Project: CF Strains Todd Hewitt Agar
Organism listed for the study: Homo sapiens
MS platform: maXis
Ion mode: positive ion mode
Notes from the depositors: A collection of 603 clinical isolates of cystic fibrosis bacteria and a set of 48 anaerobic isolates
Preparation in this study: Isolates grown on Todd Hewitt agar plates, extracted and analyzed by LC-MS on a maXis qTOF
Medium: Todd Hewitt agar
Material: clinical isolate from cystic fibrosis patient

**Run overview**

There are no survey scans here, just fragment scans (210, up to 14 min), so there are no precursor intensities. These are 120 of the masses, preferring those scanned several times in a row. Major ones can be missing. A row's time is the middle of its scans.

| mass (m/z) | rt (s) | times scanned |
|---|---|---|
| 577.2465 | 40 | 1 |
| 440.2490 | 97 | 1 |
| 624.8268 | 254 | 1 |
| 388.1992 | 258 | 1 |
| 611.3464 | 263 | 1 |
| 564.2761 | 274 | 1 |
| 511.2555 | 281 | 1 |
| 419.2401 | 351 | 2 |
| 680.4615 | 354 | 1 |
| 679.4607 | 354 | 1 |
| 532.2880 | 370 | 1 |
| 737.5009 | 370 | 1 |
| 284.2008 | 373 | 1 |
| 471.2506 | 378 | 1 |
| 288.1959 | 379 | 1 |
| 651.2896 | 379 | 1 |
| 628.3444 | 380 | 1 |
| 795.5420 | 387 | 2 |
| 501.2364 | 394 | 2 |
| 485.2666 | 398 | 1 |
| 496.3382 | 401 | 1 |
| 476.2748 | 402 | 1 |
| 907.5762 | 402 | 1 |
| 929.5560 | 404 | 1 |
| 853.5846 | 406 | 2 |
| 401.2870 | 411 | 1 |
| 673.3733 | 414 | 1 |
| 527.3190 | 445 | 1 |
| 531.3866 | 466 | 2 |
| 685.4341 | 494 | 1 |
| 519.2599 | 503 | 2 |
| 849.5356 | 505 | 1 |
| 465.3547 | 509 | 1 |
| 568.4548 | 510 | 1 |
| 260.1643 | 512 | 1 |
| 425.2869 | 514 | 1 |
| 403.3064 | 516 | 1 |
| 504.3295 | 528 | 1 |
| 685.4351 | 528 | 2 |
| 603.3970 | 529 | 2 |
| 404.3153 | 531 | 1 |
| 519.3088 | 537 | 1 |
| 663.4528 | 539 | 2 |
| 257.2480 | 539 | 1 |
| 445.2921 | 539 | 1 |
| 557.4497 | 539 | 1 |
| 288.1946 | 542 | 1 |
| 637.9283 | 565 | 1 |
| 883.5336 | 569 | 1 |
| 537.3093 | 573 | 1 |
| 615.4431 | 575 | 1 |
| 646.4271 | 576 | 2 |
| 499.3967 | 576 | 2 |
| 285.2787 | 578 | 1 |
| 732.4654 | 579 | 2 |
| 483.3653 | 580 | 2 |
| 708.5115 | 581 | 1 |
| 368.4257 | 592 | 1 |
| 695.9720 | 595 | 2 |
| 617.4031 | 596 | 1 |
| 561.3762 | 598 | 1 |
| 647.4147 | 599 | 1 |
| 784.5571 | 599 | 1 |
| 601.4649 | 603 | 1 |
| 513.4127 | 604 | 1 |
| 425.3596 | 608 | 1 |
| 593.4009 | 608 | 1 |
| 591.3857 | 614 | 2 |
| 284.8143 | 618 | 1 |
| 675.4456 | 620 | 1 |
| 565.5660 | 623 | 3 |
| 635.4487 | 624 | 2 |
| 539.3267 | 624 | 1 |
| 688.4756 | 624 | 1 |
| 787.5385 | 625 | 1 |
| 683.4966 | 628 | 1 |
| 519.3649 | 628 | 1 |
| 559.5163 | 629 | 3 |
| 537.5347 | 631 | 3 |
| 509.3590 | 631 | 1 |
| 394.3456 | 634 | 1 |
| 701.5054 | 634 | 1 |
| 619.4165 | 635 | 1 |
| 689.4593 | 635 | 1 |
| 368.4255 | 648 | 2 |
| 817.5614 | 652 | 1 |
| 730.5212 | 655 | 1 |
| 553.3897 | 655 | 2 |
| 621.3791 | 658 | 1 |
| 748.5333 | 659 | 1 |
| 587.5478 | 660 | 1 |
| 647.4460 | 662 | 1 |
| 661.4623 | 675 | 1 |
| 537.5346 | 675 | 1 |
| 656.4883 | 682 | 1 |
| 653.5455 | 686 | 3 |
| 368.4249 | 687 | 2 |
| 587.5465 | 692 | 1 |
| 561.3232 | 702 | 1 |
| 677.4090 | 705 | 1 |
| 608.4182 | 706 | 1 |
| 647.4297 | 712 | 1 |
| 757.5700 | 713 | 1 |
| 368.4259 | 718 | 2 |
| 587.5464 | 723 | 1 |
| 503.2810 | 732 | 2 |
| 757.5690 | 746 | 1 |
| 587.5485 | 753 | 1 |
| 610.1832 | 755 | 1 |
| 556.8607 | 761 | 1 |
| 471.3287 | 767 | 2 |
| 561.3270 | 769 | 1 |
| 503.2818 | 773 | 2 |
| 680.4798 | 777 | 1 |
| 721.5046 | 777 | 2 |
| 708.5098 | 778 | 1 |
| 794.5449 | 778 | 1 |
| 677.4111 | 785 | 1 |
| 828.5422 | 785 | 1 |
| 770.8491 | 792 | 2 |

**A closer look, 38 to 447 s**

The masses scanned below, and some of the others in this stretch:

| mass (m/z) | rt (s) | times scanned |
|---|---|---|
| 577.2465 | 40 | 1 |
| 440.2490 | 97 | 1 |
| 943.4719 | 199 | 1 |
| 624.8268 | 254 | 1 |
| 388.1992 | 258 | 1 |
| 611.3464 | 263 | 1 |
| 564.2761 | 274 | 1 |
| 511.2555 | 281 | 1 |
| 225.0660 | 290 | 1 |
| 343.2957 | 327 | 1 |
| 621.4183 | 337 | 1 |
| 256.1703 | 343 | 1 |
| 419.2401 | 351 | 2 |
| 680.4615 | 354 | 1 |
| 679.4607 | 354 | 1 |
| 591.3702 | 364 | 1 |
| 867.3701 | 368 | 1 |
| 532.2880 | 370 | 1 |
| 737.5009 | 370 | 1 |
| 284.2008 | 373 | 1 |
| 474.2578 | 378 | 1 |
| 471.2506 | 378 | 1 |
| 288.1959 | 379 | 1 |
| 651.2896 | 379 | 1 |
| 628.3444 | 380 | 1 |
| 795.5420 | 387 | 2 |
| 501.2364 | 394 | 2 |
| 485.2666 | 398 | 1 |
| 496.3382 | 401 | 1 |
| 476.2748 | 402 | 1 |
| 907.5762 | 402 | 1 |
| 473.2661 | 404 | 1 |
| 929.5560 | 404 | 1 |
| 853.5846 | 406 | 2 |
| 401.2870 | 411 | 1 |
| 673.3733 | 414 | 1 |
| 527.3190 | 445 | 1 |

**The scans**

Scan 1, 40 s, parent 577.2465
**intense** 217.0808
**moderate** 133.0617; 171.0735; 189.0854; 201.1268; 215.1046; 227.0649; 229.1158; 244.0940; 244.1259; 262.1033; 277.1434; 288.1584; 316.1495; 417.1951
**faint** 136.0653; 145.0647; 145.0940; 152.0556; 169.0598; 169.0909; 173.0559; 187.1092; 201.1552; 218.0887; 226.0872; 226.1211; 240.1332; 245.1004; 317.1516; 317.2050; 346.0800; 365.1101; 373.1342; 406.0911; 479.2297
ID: Ion C22H37N6O12+, likely [M+H]+ of C22H36N6O12; structure open. Confidence 0.88.
Peaks: 346.0800 C7H16N5O11+ | 316.1495 C13H22N3O6+ | 288.1584 C17H22NO3+ | 262.1033 C9H16N3O6+ | 244.1259 C5H18N5O6+ | 240.1332 C11H18N3O3+ | 226.1211 C15H16NO+ | 226.0872 C14H12NO2+ | 218.0887 C6H12N5O4+ | 201.1268 C14H17O+ | 189.0854 C7H13N2O4+ | 169.0598 C7H9N2O3+ | 145.0647 C10H9O+ | 133.0617 C4H9N2O3+

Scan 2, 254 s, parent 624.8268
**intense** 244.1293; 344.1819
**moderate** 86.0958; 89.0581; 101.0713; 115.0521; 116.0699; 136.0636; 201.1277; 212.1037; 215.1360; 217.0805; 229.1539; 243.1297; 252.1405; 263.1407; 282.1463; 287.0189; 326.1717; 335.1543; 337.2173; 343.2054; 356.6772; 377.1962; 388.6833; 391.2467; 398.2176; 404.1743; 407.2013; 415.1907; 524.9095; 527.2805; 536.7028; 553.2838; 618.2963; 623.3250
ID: Fragments with one fitting formula: 116.0699 C5H10NO2+, 101.0713 C4H9N2O+, 89.0581 C4H9O2+, 86.0958 C5H12N+. No formula scored well. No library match.

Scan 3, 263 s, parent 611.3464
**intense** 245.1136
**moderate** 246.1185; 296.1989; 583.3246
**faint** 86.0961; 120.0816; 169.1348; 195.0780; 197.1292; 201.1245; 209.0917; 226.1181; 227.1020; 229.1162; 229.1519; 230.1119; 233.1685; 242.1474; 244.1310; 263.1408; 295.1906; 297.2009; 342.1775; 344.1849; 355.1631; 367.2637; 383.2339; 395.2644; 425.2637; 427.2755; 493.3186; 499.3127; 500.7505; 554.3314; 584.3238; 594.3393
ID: Fragments with one fitting formula: 120.0816 C8H10N+, 86.0961 C5H12N+. No formula scored well. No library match.

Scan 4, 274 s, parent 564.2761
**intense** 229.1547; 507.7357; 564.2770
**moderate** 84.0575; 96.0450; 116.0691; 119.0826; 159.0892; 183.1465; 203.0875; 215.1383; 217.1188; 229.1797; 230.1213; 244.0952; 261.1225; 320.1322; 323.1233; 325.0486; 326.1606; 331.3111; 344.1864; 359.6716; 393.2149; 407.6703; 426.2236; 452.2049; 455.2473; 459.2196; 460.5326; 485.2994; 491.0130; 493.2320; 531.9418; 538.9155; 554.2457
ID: Fragments with one fitting formula: 116.0691 C5H10NO2+, 96.0450 C5H6NO+. No formula scored well. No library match.

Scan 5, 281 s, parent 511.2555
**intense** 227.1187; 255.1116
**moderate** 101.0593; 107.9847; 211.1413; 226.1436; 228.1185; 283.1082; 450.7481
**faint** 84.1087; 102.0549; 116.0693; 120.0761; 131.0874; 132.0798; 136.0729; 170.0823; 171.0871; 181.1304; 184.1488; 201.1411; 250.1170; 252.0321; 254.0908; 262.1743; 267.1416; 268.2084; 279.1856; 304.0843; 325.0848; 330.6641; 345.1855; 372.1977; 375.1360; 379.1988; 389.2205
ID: Ion C27H35N4O6+, likely [M+H]+ of C27H34N4O6; structure open. This scan alone may not settle the call. Confidence 0.89.
Peaks: 389.2205 C25H29N2O2+ | 345.1855 C24H25O2+ | 283.1082 C16H15N2O3+ | 279.1856 C19H23N2+ | 262.1743 C11H24N3O4+ | 255.1116 C15H15N2O2+ | 254.0908 C14H12N3O2+ | 250.1170 C12H16N3O3+ | 228.1185 C6H18N3O6+ | 227.1187 C14H15N2O+ | 226.1436 C12H20NO3+ | 181.1304 C5H17N4O3+ | 171.0871 C6H11N4O2+ | 132.0798 C9H10N+ | 120.0761 C3H10N3O2+ | 116.0693 C5H10NO2+ | 102.0549 C4H8NO2+ | 101.0593 C5H9O2+

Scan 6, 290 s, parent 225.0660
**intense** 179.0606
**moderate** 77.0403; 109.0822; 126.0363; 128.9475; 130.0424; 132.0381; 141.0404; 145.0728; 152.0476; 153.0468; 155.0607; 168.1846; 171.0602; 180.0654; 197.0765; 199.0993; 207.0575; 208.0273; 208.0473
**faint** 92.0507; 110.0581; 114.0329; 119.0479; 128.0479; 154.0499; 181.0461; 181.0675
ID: [M+H]+ of C13H8N2O2; best candidate, uncertain: phenazine-1-carboxylic acid, O=C(O)c1cccc2nc3ccccc3nc12.

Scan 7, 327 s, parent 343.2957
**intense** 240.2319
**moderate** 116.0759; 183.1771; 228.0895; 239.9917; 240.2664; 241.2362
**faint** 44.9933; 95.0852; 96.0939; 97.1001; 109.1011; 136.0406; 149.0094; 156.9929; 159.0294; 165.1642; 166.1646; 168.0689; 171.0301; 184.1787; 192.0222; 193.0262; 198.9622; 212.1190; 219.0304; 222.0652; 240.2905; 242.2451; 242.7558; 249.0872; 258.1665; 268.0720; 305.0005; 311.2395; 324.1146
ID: Ion formula C19H39N2O3+; adduct and structure open. Confidence 0.99.
Peaks: 242.2451 C15H32NO+ | 240.2664 C16H34N+ | 240.2319 C15H30NO+ | 165.1642 C12H21+ | 109.1011 C8H13+ | 97.1001 C7H13+ | 95.0852 C7H11+

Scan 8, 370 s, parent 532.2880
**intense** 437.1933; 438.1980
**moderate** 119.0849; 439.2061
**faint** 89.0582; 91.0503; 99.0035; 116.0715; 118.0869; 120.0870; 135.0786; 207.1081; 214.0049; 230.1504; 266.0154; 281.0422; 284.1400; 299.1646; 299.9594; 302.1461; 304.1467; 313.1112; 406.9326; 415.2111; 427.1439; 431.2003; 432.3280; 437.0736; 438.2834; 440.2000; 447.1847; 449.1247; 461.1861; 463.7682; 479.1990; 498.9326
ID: Fragments with one fitting formula: 119.0849 C9H11+, 118.0869 C5H12NO2+, 116.0715 C5H10NO2+, 89.0582 C4H9O2+. No formula scored well. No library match.

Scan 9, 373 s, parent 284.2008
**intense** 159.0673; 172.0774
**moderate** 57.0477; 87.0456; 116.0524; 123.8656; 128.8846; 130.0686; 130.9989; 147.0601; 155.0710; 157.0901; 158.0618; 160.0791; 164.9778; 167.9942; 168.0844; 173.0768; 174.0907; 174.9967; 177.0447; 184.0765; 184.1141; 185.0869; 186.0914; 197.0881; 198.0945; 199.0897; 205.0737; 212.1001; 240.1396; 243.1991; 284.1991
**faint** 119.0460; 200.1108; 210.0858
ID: Best ion formula, uncertain: C19H26NO+. Much of the strong signal is not assigned to this ion.

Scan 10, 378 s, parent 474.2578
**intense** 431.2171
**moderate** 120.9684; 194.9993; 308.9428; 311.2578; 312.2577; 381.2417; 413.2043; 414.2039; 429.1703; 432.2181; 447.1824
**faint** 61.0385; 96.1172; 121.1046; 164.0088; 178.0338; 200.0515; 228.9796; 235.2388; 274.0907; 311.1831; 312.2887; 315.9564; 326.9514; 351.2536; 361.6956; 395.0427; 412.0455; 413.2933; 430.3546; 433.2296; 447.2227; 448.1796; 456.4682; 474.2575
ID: Ion C21H42NNaO7P+, likely [M+Na]+ of C21H42NO7P; structure open. Confidence 0.91. Class: Glycerophospholipids.
Peaks: 474.2575 precursor | 433.2296 C19H39NaO7P+ (loss of C2H3N) | 431.2171 C19H37NaO7P+ (loss of C2H5N) | 413.2043 C19H35NaO6P+ (loss of C2H7NO) | 312.2887 C19H38NO2+ | 311.2578 C19H35O3+ | 120.9684 C2H2O4P+

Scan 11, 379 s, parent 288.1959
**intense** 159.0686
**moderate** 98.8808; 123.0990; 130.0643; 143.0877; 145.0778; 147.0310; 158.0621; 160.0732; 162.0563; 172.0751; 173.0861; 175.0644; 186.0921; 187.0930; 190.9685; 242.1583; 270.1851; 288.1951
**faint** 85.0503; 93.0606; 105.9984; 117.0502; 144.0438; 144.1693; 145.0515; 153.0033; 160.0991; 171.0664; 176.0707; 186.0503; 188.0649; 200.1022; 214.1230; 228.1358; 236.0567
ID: Ion formula C18H26NO2+; adduct and structure open. This scan alone may not settle the call. Confidence 0.97.
Peaks: 288.1951 precursor | 270.1851 C18H24NO+ (loss of H2O) | 228.1358 C15H18NO+ (loss of C3H8O) | 214.1230 C14H16NO+ (loss of C4H10O) | 186.0921 C12H12NO+ | 176.0707 C10H10NO2+ | 172.0751 C11H10NO+ | 144.0438 C9H6NO+ | 130.0643 C9H8N+

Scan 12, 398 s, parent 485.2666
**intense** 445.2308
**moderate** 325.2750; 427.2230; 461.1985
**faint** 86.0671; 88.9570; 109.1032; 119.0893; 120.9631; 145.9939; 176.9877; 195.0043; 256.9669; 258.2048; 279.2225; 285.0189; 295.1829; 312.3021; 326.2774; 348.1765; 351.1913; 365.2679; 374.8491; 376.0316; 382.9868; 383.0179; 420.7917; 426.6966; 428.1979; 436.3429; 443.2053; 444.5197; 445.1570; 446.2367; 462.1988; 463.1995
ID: Ranked ion formulas (unconfirmed): C25H42O7P+, score 0.27. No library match.

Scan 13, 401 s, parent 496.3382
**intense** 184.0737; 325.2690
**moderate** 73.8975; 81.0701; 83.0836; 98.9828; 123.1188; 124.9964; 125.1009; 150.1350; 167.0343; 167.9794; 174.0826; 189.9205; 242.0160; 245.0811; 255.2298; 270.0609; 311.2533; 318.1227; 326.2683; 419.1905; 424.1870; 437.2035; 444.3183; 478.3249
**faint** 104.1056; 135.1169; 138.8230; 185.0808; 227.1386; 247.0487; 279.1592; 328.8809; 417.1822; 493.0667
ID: Lipid: LPC 16:0 (C24H50NO7P, [M+H]+).
Peaks: 478.3249 C24H49NO6P+ (loss of H2O) | 326.2683 C19H36NO3+ | 255.2298 C16H31O2+ | 227.1386 C9H24O4P+ | 185.0808 C9H13O4+ | 167.0343 C8H7O4+ | 135.1169 C10H15+ | 104.1056 C5H14NO+ | 98.9828 H4O4P+ | 81.0701 C6H9+

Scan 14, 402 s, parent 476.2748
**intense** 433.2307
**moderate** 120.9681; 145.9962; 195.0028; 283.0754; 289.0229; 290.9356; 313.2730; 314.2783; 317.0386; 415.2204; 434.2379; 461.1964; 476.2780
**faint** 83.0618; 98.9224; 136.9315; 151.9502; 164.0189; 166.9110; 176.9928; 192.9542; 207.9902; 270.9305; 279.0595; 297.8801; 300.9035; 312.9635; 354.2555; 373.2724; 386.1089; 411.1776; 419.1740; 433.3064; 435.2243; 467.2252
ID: Likely the lipid LPE 16:0 (C21H44NO7P, [M+Na]+). Confidence 0.82.
Peaks: 476.2780 precursor | 433.2307 C19H39NaO7P+ (loss of C2H5N) | 415.2204 C19H37NaO6P+ (loss of C2H7NO) | 313.2730 C19H37O3+ | 279.0595 C8H17NaO7P+ | 195.0028 C3H9NaO6P+ | 145.9962 C2H6NNaO3P+ | 120.9681 C2H2O4P+

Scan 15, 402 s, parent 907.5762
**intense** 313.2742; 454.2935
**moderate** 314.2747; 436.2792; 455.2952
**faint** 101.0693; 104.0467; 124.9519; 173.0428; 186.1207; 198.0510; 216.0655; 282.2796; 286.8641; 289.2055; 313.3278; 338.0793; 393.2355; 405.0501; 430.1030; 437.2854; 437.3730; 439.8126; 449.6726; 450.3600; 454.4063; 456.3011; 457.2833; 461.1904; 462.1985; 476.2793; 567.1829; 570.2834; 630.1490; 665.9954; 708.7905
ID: Elutes with scan 14, and the two masses fit one molecule, C21H44NO7P, as [M+Na]+ there and [2M+H]+ here. The ion is then C42H89N2O14P2+.
Peaks: 436.2792 C21H43NO6P+ | 282.2796 C18H36NO+

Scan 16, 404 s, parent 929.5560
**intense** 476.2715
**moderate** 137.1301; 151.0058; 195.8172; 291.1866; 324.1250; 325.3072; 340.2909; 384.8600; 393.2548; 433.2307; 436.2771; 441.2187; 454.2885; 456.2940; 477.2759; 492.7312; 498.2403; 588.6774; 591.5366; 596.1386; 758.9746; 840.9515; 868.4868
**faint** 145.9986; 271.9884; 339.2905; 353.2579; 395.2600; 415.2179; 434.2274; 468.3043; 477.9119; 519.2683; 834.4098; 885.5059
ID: Appears at about the same time as scan 14, and the two masses fit one molecule, C21H44NO7P, as [M+Na]+ there and [2M+Na]+ here. Tentatively the lipid LPE 16:0 (C21H44NO7P, [2M+Na]+). This ion alone may not settle the call. Confidence 0.62.
Peaks: 325.3072 C21H41O2+

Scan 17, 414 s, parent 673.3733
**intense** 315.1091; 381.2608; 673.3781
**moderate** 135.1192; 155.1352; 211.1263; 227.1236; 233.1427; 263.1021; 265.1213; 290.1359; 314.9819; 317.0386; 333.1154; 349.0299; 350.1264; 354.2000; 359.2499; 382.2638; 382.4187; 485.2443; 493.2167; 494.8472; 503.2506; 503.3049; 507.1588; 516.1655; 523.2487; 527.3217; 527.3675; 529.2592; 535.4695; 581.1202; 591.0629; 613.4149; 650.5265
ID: Best ion formula, uncertain: C32H58NaO13+. This scan alone may not settle the call.

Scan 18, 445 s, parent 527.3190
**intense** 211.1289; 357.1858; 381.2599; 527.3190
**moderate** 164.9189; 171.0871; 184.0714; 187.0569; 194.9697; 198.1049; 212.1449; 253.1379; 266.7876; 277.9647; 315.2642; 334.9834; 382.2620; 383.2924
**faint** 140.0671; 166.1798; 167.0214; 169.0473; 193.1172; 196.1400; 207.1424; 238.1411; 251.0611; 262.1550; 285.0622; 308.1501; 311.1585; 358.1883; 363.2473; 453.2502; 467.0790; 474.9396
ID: Likely Rha-C10-C10, CCCCCCCC(CC(=O)O)OC(=O)CC(CCCCCCC)OC1OC(C)C(O)C(O)C1O or a close isomer (C26H48O9, [M+Na]+). Confidence 0.75.
Candidates for C26H48O9 [M+Na]+, with the chance of each: 0.43 Rha-C10-C10, CCCCCCCC(CC(=O)O)OC(=O)CC(CCCCCCC)OC1OC(C)C(O)C(O)C1O | 0.07 CC1OC(OCCCCCCCCCC(=O)OCCCCCCCCCC(=O)O)C(O)C(O)C1O | 0.05 CCCCCCCCC(OC(=O)CC(CCCCCCC)OC1OC(C)C(O)C(O)C1O)C(=O)O | 0.45 none of these
Peaks: 527.3190 precursor | 381.2599 C20H38NaO5+ | 363.2473 C20H36NaO4+ | 357.1858 C16H30NaO7+ | 315.2642 C20H36NaO+ | 211.1289 C10H20NaO3+ | 187.0569 C6H12NaO5+ | 169.0473 C6H10NaO4+

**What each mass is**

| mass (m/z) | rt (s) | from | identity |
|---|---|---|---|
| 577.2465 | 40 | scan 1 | probably C22H36N6O12 [M+H]+ |
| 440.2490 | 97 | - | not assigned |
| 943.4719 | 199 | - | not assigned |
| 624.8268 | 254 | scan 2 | not assigned |
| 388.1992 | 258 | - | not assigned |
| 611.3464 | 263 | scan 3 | not assigned |
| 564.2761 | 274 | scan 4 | not assigned |
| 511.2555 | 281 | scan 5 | probably C27H34N4O6 [M+H]+ |
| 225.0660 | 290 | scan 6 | tentatively phenazine-1-carboxylic acid, C13H8N2O2 [M+H]+ |
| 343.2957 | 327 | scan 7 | C19H39N2O3+ |
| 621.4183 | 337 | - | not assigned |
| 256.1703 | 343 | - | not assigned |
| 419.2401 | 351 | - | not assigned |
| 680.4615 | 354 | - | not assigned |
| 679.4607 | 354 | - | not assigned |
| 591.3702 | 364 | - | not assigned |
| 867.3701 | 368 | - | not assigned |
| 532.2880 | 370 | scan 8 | not assigned |
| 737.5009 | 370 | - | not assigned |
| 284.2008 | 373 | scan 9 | tentatively C19H26NO+ (the spectrum may be mixed) |
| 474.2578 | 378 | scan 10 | probably C21H42NO7P [M+Na]+ |
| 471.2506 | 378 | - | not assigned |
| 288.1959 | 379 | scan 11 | probably C18H26NO2+ |
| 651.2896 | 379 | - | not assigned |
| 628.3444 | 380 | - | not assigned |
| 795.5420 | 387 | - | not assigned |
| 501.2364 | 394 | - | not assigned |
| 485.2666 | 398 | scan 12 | not assigned |
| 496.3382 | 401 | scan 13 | LPC 16:0, C24H50NO7P [M+H]+ |
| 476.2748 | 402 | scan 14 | likely LPE 16:0, C21H44NO7P [M+Na]+ |
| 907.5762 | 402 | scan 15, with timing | probably [2M+H]+ of the molecule that gives 476.2748 (likely LPE 16:0) |
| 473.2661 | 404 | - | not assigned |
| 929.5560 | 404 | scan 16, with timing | probably [2M+Na]+ of the molecule that gives 476.2748 (likely LPE 16:0) |
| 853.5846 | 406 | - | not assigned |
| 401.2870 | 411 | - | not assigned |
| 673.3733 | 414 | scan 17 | tentatively C32H58NaO13+ |
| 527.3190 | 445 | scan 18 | likely Rha-C10-C10 or an isomer, C26H48O9 [M+Na]+ |

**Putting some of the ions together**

- At 402 s, 3 masses probably come from one molecule, likely LPE 16:0 (C21H44NO7P): 476.2748 [M+Na]+, 907.5762 [2M+H]+ and 929.5560 [2M+Na]+.